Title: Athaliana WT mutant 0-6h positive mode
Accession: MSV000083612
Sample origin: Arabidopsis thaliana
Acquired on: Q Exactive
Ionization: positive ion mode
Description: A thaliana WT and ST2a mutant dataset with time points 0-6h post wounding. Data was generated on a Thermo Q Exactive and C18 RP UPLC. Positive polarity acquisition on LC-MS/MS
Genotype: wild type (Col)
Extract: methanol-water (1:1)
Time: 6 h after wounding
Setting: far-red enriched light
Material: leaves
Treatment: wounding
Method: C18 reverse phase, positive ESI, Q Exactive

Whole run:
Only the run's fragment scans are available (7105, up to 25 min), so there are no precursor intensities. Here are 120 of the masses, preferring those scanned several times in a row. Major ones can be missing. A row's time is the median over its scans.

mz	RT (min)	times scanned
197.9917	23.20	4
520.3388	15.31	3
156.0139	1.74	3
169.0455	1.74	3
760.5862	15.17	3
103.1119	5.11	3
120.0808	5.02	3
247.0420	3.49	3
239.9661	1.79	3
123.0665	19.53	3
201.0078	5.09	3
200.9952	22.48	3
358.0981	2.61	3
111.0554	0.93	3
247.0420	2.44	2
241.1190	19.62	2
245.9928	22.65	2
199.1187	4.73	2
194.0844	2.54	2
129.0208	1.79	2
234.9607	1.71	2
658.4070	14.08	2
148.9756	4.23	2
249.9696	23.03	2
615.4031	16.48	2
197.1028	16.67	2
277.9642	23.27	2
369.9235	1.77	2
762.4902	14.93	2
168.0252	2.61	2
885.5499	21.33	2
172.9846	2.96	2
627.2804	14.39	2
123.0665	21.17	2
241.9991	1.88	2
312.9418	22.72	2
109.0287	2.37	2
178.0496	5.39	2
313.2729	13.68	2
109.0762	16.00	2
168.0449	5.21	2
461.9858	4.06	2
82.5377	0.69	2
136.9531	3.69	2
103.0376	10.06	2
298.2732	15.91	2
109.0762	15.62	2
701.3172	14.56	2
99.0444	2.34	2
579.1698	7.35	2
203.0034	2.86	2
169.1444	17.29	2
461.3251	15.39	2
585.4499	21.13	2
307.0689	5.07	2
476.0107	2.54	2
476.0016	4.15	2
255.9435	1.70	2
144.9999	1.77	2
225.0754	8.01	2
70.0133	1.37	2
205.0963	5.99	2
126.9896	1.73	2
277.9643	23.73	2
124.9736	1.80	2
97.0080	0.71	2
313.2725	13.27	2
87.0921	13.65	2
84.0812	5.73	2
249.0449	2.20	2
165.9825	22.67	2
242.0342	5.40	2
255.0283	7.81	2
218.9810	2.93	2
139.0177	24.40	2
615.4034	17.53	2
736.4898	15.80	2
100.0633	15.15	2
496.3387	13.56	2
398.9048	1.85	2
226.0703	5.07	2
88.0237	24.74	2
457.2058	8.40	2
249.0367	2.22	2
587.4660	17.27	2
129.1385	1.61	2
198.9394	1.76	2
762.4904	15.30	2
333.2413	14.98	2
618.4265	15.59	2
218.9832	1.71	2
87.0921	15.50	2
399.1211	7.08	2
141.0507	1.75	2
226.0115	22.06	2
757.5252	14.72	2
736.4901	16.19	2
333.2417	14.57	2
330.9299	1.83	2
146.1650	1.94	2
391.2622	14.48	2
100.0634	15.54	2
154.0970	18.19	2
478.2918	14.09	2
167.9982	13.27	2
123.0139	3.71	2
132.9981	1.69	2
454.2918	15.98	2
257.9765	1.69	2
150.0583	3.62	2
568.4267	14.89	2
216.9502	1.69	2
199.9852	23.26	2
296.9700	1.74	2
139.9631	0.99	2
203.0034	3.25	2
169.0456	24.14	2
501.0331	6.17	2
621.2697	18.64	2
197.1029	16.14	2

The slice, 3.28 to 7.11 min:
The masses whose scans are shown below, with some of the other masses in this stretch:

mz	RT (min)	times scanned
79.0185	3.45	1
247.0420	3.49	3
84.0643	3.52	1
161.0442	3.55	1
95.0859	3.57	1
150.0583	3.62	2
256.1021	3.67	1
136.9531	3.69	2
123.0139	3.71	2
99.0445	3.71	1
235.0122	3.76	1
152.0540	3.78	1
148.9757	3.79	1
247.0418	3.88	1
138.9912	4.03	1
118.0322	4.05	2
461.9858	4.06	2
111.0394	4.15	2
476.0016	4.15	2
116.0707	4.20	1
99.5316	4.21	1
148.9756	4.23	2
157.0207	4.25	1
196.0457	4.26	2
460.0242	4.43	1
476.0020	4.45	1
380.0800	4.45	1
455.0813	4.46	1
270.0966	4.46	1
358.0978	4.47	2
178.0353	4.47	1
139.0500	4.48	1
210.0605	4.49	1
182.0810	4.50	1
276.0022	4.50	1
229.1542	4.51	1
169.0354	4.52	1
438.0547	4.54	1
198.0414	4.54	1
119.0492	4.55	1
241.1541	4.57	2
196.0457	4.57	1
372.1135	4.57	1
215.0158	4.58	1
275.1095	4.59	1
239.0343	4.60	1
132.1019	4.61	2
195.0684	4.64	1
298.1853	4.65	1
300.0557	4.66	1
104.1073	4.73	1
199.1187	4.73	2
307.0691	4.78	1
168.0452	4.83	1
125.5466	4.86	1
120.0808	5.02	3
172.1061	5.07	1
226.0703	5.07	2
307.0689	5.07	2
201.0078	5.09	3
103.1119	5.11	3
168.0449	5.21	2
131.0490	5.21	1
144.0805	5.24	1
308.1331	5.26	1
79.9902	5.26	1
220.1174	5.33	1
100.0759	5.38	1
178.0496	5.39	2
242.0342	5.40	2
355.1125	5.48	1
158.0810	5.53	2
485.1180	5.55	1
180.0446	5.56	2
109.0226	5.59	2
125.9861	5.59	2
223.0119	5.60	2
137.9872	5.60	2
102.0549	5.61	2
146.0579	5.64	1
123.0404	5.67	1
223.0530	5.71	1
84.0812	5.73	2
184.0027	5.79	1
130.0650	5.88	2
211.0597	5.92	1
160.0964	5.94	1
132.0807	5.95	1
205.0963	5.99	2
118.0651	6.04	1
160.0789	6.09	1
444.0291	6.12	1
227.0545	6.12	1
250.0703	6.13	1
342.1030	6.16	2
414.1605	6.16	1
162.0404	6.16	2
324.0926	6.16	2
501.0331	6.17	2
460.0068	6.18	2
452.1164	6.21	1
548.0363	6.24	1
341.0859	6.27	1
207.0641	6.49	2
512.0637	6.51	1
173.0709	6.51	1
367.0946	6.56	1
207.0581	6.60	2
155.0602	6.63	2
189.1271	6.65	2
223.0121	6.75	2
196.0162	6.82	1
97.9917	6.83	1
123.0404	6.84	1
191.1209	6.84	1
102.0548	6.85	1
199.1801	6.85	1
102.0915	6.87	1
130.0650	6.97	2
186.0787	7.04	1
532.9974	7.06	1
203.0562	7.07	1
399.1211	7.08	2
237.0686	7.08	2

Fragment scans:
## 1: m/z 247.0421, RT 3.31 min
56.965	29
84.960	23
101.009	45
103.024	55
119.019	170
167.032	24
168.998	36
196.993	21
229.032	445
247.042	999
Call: C7H12NaO8+; most likely C7H12O8 as [M+Na]+. No structure assigned. (p = 0.96).
Chance of each structure for C7H12O8 [M+Na]+: 0.11 2,3-dihydroxy-3-(3,4,5-trihydroxyoxolan-2-yl)propanoic acid, O=C(O)C(O)C(O)C1OC(O)C(O)C1O | 0.09 2,3,4,5,6-pentahydroxy-7-oxoheptanoic acid, O=CC(O)C(O)C(O)C(O)C(O)C(=O)O | 0.06 2,3,4,5-tetrahydroxyheptanedioic acid, O=C(O)CC(O)C(O)C(O)C(O)C(=O)O | 0.74 none of these
Annotated peaks: m/z 167.032 C6H8NaO4+ | m/z 229.032 C7H10NaO7+ | m/z 247.042 C7H12NaO8+ (precursor)

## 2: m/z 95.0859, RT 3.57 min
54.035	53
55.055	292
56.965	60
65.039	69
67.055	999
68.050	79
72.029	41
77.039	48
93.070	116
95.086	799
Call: Composition C7H11+; not identified further. (p = 1.00).
Chance of each structure for C7H12O [M+H-H2O]+: 0.13 2E,4Z-Heptadien-1-ol, CCC=CC=CCO | 0.87 none of these
Annotated peaks: m/z 55.055 C4H7+ | m/z 65.039 C5H5+ | m/z 67.055 C5H7+ | m/z 95.086 C7H11+ (precursor)

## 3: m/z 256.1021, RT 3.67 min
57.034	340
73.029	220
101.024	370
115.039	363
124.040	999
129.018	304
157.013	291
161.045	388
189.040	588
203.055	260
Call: Composition C8H18NO8+; not identified further. (p = 1.00).
Annotated peaks: m/z 57.034 C3H5O+ | m/z 73.029 C3H5O2+ | m/z 101.024 C4H5O3+ | m/z 115.039 C5H7O3+ | m/z 129.018 C5H5O4+ | m/z 157.013 C6H5O5+ | m/z 161.045 C6H9O5+ | m/z 189.040 C7H9O6+ | m/z 203.055 C8H11O6+

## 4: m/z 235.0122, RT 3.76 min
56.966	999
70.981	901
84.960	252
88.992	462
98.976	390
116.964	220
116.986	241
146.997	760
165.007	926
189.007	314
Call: Probably not a sample metabolite as such: calcium adduct ion, CaC6H11O7+. (p = 0.71)

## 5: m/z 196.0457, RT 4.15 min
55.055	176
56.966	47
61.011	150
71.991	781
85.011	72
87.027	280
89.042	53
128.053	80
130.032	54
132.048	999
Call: C6H14NO2S2+; most likely C6H13NO2S2 as [M+H]+. No structure assigned. (p = 0.98).
Annotated peaks: m/z 55.055 C4H7+ | m/z 61.011 C2H5S+ | m/z 71.991 C2H2NS+ | m/z 85.011 C4H5S+ | m/z 87.027 C4H7S+ | m/z 89.042 C4H9S+ | m/z 128.053 C6H10NS+ | m/z 130.032 C5H8NOS+ | m/z 132.048 C5H10NOS+

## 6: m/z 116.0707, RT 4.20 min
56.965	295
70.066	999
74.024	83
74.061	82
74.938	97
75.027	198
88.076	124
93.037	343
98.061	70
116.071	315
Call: C5H10NO2+; most likely C5H9NO2 as [M+H]+. No structure assigned. (p = 0.95).
Chance of each structure for C5H9NO2 [M+H]+: 0.11 Allylglycine, C=CCC(N)C(=O)O | 0.08 Proline, O=C(O)C1CCCN1 | 0.04 3-amino-5-methyloxolan-2-one, CC1CC(N)C(=O)O1 | 0.77 none of these
Annotated peaks: m/z 70.066 C4H8N+ | m/z 74.024 C2H4NO2+ | m/z 74.061 C3H8NO+ | m/z 88.076 C4H10NO+ | m/z 98.061 C5H8NO+ | m/z 116.071 C5H10NO2+ (precursor)

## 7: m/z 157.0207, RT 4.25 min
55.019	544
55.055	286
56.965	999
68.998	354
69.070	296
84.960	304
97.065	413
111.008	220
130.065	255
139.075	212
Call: Not annotated.

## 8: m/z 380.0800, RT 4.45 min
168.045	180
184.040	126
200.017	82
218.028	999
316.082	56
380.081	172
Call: C12H23NNaO7S2+; most likely C12H23NO7S2 as [M+Na]+. No structure assigned. (p = 0.99). Class: Organooxygen compounds.
Chance of each structure for C12H23NO7S2 [M+Na]+: 0.47 CS(=O)CCCCC(=NO)SC1OC(CO)C(O)C(O)C1O | 0.53 none of these
Annotated peaks: m/z 316.082 C11H19NNaO6S+ | m/z 380.081 C12H23NNaO7S2+ (precursor)

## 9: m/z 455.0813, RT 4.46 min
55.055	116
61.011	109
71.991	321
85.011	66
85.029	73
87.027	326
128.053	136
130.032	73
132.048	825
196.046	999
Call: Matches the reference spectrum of Glucoraphanin. Formula C12H23NO10S3, ion [M+NH4]+, structure CS(=O)CCCCC(=NOS(=O)(=O)O)SC1OC(CO)C(O)C(O)C1O. (Organooxygen compounds).
Annotated peaks: m/z 55.055 C4H7+ | m/z 61.011 C2H5S+ | m/z 71.991 C2H2NS+ | m/z 85.011 C4H5S+ | m/z 85.029 C4H5O2+ | m/z 87.027 C4H7S+ | m/z 128.053 C6H10NS+ | m/z 130.032 C5H8NOS+ | m/z 132.048 C5H10NOS+

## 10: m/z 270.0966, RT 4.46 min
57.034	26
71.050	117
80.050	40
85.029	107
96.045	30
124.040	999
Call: Composition C12H16NO6+; not identified further. (p = 0.99).
Chance of each structure for C12H15NO6 [M+H]+: 0.14 CC1OC([n+]2cccc(C(=O)[O-])c2)C(O)C(O)C1O (in silico) | 0.07 CC1OC(OC(=O)c2cccnc2)C(O)C(O)C1O | 0.79 none of these
Annotated peaks: m/z 71.050 C4H7O+ | m/z 80.050 C5H6N+ | m/z 85.029 C4H5O2+ | m/z 124.040 C6H6NO2+

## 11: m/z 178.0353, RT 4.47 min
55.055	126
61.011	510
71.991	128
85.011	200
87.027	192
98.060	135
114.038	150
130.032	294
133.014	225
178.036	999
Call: Composition C6H12NOS2+; not identified further. (p = 1.00).
Chance of each structure for C6H11NOS2 [M+H]+: 0.12 sulforaphane, C[S+]([O-])CCCCN=C=S | 0.88 none of these
Annotated peaks: m/z 55.055 C4H7+ | m/z 61.011 C2H5S+ | m/z 71.991 C2H2NS+ | m/z 85.011 C4H5S+ | m/z 87.027 C4H7S+ | m/z 98.060 C5H8NO+ | m/z 114.038 C5H8NS+ | m/z 130.032 C5H8NOS+ | m/z 133.014 C5H9S2+ | m/z 178.036 C6H12NOS2+ (precursor)

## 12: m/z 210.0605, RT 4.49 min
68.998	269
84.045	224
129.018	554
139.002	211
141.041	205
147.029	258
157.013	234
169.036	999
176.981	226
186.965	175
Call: Composition C6H12NO7+; not identified further. (p = 1.00).
Annotated peaks: m/z 68.998 C3HO2+ | m/z 129.018 C5H5O4+ | m/z 141.041 C3H9O6+ | m/z 147.029 C5H7O5+ | m/z 157.013 C6H5O5+ | m/z 169.036 C4H9O7+

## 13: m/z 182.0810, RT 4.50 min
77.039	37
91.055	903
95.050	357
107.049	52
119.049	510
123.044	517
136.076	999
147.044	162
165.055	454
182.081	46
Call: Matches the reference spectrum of Tyrosine. Formula C9H11NO3, ion [M+H]+, structure c1cc(CC(N)C(=O)O)ccc1O. Class: Carboxylic acids and derivatives.
Annotated peaks: m/z 91.055 C7H7+ benzyl/tropylium | m/z 95.050 C6H7O+ (*c1ccc(O)cc1) | m/z 107.049 C7H7O+ hydroxybenzyl | m/z 119.049 C8H7O+ | m/z 123.044 C7H7O2+ | m/z 136.076 C8H10NO+ tyrosine immonium | m/z 147.044 C9H7O2+ | m/z 165.055 C9H9O3+ | m/z 182.081 C9H12NO3+ (precursor)

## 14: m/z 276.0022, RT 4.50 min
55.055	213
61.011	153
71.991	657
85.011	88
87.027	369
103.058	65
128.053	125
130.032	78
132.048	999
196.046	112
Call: C6H14NO5S3+; most likely C6H13NO5S3 as [M+H]+. No structure assigned. (p = 0.99).
Chance of each structure for C6H13NO5S3 [M+H]+: 0.34 (5-methylsulfinylpentanethioylamino) hydrogen sulfate, CS(=O)CCCCC(S)=NOS(=O)(=O)O | 0.66 none of these
Annotated peaks: m/z 55.055 C4H7+ | m/z 61.011 C2H5S+ | m/z 71.991 C2H2NS+ | m/z 85.011 C4H5S+ | m/z 87.027 C4H7S+ | m/z 103.058 C5H11S+ | m/z 128.053 C6H10NS+ | m/z 130.032 C5H8NOS+ | m/z 132.048 C5H10NOS+ | m/z 196.046 C6H14NO2S2+

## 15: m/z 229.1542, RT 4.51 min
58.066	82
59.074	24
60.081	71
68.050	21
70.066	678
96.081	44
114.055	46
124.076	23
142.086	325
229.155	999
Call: Composition C11H21N2O3+; not identified further. (p = 0.99). Class: Carboxylic acids and derivatives.
Annotated peaks: m/z 58.066 C3H8N+ | m/z 60.081 C3H10N+ | m/z 70.066 C4H8N+ | m/z 96.081 C6H10N+ | m/z 114.055 C5H8NO2+ | m/z 142.086 C7H12NO2+ | m/z 229.155 C11H21N2O3+ (precursor)

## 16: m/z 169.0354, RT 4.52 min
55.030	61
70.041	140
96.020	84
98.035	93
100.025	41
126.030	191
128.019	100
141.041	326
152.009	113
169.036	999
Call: C5H4N4O3, [M+H]+: Uric acid or an isomer (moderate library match). O=c1[nH]c(=O)c2[nH]c(=O)[nH]c2[nH]1. Class: Organoheterocyclic compounds > Imidazopyrimidines.
Annotated peaks: m/z 55.030 C2H3N2+ | m/z 96.020 C3H2N3O+ | m/z 98.035 C3H4N3O+ | m/z 126.030 C4H4N3O2+ | m/z 141.041 C4H5N4O2+ | m/z 169.036 C5H5N4O3+ (precursor)

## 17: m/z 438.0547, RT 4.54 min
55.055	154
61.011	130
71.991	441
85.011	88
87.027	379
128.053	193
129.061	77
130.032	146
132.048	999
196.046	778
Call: Comes out with scan 9, and the two masses fit one molecule, C12H23NO10S3, as [M+NH4]+ there and [M+H]+ here. C12H23NO10S3, seen as [M+H]+. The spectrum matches Glucoraphanin, C(CCCC(=NOS(=O)(=O)O)SC1OC(CO)C(O)C(O)C1O)S(C)=O (MSI level 2). (Organooxygen compounds).
Annotated peaks: m/z 55.055 C4H7+ | m/z 61.011 C2H5S+ | m/z 71.991 C2H2NS+ | m/z 85.011 C4H5S+ | m/z 87.027 C4H7S+ | m/z 128.053 C6H10NS+ | m/z 130.032 C5H8NOS+ | m/z 132.048 C5H10NOS+

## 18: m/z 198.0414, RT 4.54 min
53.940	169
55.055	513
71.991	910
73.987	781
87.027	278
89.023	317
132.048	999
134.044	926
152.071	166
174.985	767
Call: Low-mass fragments fit 55.055 C4H7+.

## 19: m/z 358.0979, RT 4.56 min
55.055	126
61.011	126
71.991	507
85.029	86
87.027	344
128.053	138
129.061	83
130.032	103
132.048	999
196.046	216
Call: Appears at about the same time as scan 8, and the two masses fit one molecule, C12H23NO7S2, as [M+Na]+ there and [M+H]+ here. Tentatively CS(=O)CCCCC(=NO)SC1OC(CO)C(O)C(O)C1O or a related isomer (C12H23NO7S2, [M+H]+). (p = 0.55). Class: Organooxygen compounds.
Chance of each structure for C12H23NO7S2 [M+H]+: 0.41 CS(=O)CCCCC(=NO)SC1OC(CO)C(O)C(O)C1O | 0.59 none of these
Annotated peaks: m/z 55.055 C4H7+ | m/z 61.011 C2H5S+ | m/z 71.991 C2H2NS+ | m/z 85.029 C4H5O2+ | m/z 87.027 C4H7S+ | m/z 128.053 C6H10NS+ | m/z 130.032 C5H8NOS+ | m/z 132.048 C5H10NOS+

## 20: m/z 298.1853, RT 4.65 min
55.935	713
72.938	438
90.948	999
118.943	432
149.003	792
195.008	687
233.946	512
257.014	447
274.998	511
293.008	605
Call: No confident match or formula.

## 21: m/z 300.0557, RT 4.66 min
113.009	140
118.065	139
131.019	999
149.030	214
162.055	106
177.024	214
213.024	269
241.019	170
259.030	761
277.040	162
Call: Low-mass fragments fit 118.065 C8H8N+.

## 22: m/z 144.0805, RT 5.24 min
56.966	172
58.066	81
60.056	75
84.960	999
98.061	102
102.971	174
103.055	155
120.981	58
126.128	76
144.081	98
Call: Composition C10H10N+; not identified further. A better scan would help confirm this. Much of the strong signal is not assigned to this ion.

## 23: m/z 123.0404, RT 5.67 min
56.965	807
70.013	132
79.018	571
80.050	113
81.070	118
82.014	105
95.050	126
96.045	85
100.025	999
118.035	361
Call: Probably not a sample metabolite as such: magnesium adduct ion, MgC4H7N2O+. A better scan would help confirm this. (p = 0.90)

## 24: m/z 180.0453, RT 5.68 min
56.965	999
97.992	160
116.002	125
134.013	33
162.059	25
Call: Probably not a sample metabolite as such: calcium adduct ion, CaC6H10N3O+. (p = 0.90)

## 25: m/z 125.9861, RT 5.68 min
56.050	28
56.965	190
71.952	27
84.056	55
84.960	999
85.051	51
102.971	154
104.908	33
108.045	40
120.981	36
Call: Probably not a sample metabolite as such: calcium adduct ion, CaC3H4NO2+. (p = 0.65)

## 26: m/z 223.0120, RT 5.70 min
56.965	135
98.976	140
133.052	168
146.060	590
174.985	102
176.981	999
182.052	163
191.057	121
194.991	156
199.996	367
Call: Unknown.

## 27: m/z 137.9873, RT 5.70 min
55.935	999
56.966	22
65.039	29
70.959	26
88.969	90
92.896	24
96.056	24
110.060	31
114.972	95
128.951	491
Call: Reads as inorganic or metal-containing ion. (p = 0.80)

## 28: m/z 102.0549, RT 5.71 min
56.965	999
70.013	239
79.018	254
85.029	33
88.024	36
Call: Ion formula probably C4H8NO2+. Much of the strong signal is not assigned to this ion.

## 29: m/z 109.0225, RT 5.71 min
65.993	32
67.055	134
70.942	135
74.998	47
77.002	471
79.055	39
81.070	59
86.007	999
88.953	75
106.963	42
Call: Unknown.

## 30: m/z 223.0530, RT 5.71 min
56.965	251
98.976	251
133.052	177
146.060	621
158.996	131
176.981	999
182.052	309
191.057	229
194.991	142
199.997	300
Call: Ion formula probably C10H11N2O2S+. A better scan would help confirm this. Much of the strong signal is not assigned to this ion.

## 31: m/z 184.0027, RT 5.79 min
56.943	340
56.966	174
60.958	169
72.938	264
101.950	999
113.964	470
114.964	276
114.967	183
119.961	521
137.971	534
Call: Reads as inorganic or metal-containing ion. A better scan would help confirm this. (p = 0.78)

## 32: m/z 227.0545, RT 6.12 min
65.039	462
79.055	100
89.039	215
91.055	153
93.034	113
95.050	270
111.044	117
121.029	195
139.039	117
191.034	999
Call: Tentatively Chorismic acid, C=C(OC1C=C(C(=O)O)C=CC1O)C(=O)O or a related isomer (C10H10O6, [M+H]+). (p = 0.51).
Chance of each structure for C10H10O6 [M+H]+: 0.09 Chorismic acid, C=C(OC1C=C(C(=O)O)C=CC1O)C(=O)O | 0.06 Isochorismate, C=C(OC1C=CC=C(C(=O)O)C1O)C(=O)O | 0.85 none of these
Annotated peaks: m/z 65.039 C5H5+ | m/z 79.055 C6H7+ | m/z 89.039 C7H5+ | m/z 91.055 C7H7+ | m/z 93.034 C6H5O+ | m/z 95.050 C6H7O+ | m/z 111.044 C6H7O2+ | m/z 121.029 C7H5O2+ | m/z 139.039 C7H7O3+ | m/z 191.034 C10H7O4+

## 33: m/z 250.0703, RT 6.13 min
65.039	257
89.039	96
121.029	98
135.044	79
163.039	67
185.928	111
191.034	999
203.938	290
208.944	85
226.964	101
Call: Ion formula probably C12H12NO5+. (p = 0.57).
Annotated peaks: m/z 65.039 C5H5+ | m/z 89.039 C7H5+ | m/z 121.029 C7H5O2+ | m/z 135.044 C8H7O2+ | m/z 163.039 C9H7O3+ | m/z 191.034 C10H7O4+

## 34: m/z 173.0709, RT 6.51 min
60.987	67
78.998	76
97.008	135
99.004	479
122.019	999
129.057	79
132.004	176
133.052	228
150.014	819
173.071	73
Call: Ion formula probably C10H9N2O+. This spectrum alone may not be enough to confirm it. Much of the strong signal is not assigned to this ion.

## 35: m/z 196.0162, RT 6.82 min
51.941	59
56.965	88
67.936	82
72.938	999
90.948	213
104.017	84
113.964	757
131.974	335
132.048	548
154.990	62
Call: Reads as inorganic or metal-containing ion. A better scan would help confirm this. (p = 0.78)

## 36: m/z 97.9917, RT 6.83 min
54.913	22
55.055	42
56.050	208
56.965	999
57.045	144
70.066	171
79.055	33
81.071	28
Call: No confident match or formula.

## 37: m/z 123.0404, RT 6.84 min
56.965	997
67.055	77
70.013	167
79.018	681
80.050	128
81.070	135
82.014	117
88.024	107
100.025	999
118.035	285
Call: Low-mass fragments fit 67.055 C5H7+.

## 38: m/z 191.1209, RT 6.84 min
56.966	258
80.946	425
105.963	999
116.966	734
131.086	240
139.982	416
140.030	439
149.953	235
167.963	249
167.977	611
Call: Not annotated.

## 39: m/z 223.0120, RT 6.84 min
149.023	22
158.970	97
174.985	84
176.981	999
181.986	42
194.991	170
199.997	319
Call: Reads as metal adduct ion. (p = 0.66)

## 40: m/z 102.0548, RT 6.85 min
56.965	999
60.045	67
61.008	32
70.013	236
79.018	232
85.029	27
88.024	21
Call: Ion formula probably C4H8NO2+. Much of the strong signal is not assigned to this ion.

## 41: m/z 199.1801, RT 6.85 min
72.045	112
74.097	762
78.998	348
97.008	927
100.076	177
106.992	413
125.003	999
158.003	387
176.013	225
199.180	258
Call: C11H23N2O+; most likely C11H22N2O as [M+H]+. No structure assigned. Much of the strong signal is not assigned to this ion.

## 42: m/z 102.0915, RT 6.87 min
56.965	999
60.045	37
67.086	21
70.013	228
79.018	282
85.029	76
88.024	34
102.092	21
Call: Ion formula probably C5H12NO+. This spectrum alone may not be enough to confirm it. Much of the strong signal is not assigned to this ion.

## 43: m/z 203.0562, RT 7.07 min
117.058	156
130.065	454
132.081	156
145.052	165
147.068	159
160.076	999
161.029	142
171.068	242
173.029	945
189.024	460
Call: Neutral losses: C3H2O3 to 117.058. Low-mass fragments fit 132.081 C9H10N+, 130.065 C9H8N+. Often a marker: 130.065 (indole methylene); isomers are possible.

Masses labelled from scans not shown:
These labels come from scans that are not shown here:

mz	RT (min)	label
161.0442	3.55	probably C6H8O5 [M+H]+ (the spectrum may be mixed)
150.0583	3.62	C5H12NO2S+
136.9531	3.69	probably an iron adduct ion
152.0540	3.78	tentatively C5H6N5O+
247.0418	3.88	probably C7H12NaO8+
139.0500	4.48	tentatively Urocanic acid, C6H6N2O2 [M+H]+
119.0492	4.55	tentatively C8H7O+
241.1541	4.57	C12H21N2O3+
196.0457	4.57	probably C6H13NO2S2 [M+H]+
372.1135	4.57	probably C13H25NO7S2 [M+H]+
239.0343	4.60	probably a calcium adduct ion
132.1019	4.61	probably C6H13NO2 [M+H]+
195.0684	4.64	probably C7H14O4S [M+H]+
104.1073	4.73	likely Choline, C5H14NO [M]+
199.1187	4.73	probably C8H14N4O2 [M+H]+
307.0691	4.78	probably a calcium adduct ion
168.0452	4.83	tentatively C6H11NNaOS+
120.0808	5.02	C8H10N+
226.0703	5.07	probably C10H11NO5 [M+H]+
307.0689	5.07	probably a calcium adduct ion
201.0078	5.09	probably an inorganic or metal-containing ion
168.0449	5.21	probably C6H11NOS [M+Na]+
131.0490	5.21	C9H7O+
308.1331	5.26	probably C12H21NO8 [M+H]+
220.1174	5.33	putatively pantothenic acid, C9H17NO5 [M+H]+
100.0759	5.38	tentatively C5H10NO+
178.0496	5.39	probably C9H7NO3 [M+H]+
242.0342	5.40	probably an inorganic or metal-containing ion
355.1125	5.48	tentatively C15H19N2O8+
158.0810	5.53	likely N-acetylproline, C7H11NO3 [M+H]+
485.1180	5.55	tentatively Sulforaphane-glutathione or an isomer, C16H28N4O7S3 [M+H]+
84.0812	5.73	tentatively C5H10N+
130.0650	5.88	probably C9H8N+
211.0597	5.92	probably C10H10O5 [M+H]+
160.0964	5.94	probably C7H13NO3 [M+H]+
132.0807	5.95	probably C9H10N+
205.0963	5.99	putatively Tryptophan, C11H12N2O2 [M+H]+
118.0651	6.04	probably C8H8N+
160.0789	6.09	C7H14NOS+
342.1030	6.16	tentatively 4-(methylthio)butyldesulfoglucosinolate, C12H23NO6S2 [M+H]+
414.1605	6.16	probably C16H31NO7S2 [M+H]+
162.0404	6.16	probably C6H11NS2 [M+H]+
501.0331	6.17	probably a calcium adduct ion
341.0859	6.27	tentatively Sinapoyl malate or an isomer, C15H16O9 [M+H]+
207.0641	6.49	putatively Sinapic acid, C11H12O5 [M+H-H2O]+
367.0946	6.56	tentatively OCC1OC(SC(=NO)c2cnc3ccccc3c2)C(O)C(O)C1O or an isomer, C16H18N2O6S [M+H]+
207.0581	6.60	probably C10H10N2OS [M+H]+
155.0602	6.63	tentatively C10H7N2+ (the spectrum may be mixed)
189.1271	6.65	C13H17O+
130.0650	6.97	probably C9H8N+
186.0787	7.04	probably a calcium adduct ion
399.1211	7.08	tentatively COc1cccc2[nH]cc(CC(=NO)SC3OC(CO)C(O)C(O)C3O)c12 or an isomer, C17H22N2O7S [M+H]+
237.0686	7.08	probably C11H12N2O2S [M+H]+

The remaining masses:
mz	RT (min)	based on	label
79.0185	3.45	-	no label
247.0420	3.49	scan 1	probably C7H12O8 [M+Na]+
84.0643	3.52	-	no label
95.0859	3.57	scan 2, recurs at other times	C7H11+ (perhaps background, or a peak's tail)
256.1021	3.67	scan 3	C8H18NO8+
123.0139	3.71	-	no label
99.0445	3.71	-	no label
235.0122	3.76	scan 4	probably a calcium adduct ion
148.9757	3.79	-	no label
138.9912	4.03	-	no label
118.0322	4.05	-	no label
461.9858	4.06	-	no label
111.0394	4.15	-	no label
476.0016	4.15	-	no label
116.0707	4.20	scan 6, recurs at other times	probably C5H9NO2 [M+H]+ (perhaps background, or a peak's tail)
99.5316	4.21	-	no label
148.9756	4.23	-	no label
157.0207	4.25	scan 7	no label
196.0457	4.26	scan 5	probably C6H13NO2S2 [M+H]+
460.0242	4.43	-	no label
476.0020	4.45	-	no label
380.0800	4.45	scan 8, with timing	probably [M+Na]+ of the molecule that gives 358.0978 (tentatively CS(=O)CCCCC(=NO)SC1OC(CO)C(O)C(O)C1O or an isomer)
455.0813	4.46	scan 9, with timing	probably [M+NH4]+ of the molecule that gives 438.0547 (putatively Glucoraphanin)
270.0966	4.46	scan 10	C12H16NO6+
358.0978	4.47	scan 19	tentatively CS(=O)CCCCC(=NO)SC1OC(CO)C(O)C(O)C1O or an isomer, C12H23NO7S2 [M+H]+
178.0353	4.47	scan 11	C6H12NOS2+
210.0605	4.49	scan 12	C6H12NO7+
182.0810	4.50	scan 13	putatively Tyrosine, C9H11NO3 [M+H]+
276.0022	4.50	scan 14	probably C6H13NO5S3 [M+H]+
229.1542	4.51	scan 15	C11H21N2O3+
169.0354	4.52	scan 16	tentatively Uric acid or an isomer, C5H4N4O3 [M+H]+
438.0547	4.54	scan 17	putatively Glucoraphanin, C12H23NO10S3 [M+H]+
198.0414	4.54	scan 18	no label
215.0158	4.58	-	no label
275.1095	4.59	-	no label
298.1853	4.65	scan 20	no label
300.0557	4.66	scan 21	no label
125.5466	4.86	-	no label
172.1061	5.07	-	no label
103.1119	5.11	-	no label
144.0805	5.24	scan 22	probably C10H10N+ (the spectrum may be mixed)
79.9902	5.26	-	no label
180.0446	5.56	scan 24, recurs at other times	probably a calcium adduct ion (perhaps background, or a peak's tail)
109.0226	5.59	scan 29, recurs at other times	no label (perhaps background, or a peak's tail)
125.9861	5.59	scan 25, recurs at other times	probably a calcium adduct ion (perhaps background, or a peak's tail)
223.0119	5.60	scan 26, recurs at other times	no label (perhaps background, or a peak's tail)
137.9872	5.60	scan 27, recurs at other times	probably an inorganic or metal-containing ion (perhaps background, or a peak's tail)
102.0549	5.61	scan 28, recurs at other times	tentatively C4H8NO2+ (the spectrum may be mixed) (perhaps background, or a peak's tail)
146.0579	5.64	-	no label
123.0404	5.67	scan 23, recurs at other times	probably a magnesium adduct ion (perhaps background, or a peak's tail)
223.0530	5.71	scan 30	tentatively C10H11N2O2S+ (the spectrum may be mixed)
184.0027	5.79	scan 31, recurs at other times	probably an inorganic or metal-containing ion (perhaps background, or a peak's tail)
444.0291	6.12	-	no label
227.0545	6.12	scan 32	tentatively Chorismic acid or an isomer, C10H10O6 [M+H]+
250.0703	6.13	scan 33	tentatively C12H12NO5+
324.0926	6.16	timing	probably [M+H-H2O]+ of the molecule that gives 342.1030 (tentatively 4-(methylthio)butyldesulfoglucosinolate)
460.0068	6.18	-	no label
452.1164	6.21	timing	probably [M+K]+ of the molecule that gives 414.1605 (C16H31NO7S2)
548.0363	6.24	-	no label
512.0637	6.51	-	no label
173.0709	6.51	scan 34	tentatively C10H9N2O+ (the spectrum may be mixed)
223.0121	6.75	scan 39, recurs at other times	probably a metal adduct ion (perhaps background, or a peak's tail)
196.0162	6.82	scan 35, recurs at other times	probably an inorganic or metal-containing ion (perhaps background, or a peak's tail)
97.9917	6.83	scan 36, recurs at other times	no label (perhaps background, or a peak's tail)
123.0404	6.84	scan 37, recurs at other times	no label (perhaps background, or a peak's tail)
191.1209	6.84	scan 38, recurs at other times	no label (perhaps background, or a peak's tail)
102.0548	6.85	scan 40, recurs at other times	tentatively C4H8NO2+ (the spectrum may be mixed) (perhaps background, or a peak's tail)
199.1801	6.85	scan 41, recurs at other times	probably C11H22N2O [M+H]+ (the spectrum may be mixed) (perhaps background, or a peak's tail)
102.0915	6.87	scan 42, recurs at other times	tentatively C5H12NO+ (the spectrum may be mixed) (perhaps background, or a peak's tail)
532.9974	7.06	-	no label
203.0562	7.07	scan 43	no label

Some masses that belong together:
- At 4.47 min, 2 masses probably come from one molecule, tentatively CS(=O)CCCCC(=NO)SC1OC(CO)C(O)C(O)C1O or an isomer (C12H23NO7S2): 358.0978 [M+H]+ and 380.0800 [M+Na]+.
- At 4.54 min, 2 masses probably come from one molecule, putatively Glucoraphanin (C12H23NO10S3): 438.0547 [M+H]+ and 455.0813 [M+NH4]+.
- At 6.16 min, 2 masses probably come from one molecule, tentatively 4-(methylthio)butyldesulfoglucosinolate (C12H23NO6S2): 342.1030 [M+H]+ and 324.0926 [M+H-H2O]+.
- At 6.16 min, 2 masses probably come from one molecule, C16H31NO7S2: 414.1605 [M+H]+ and 452.1164 [M+K]+.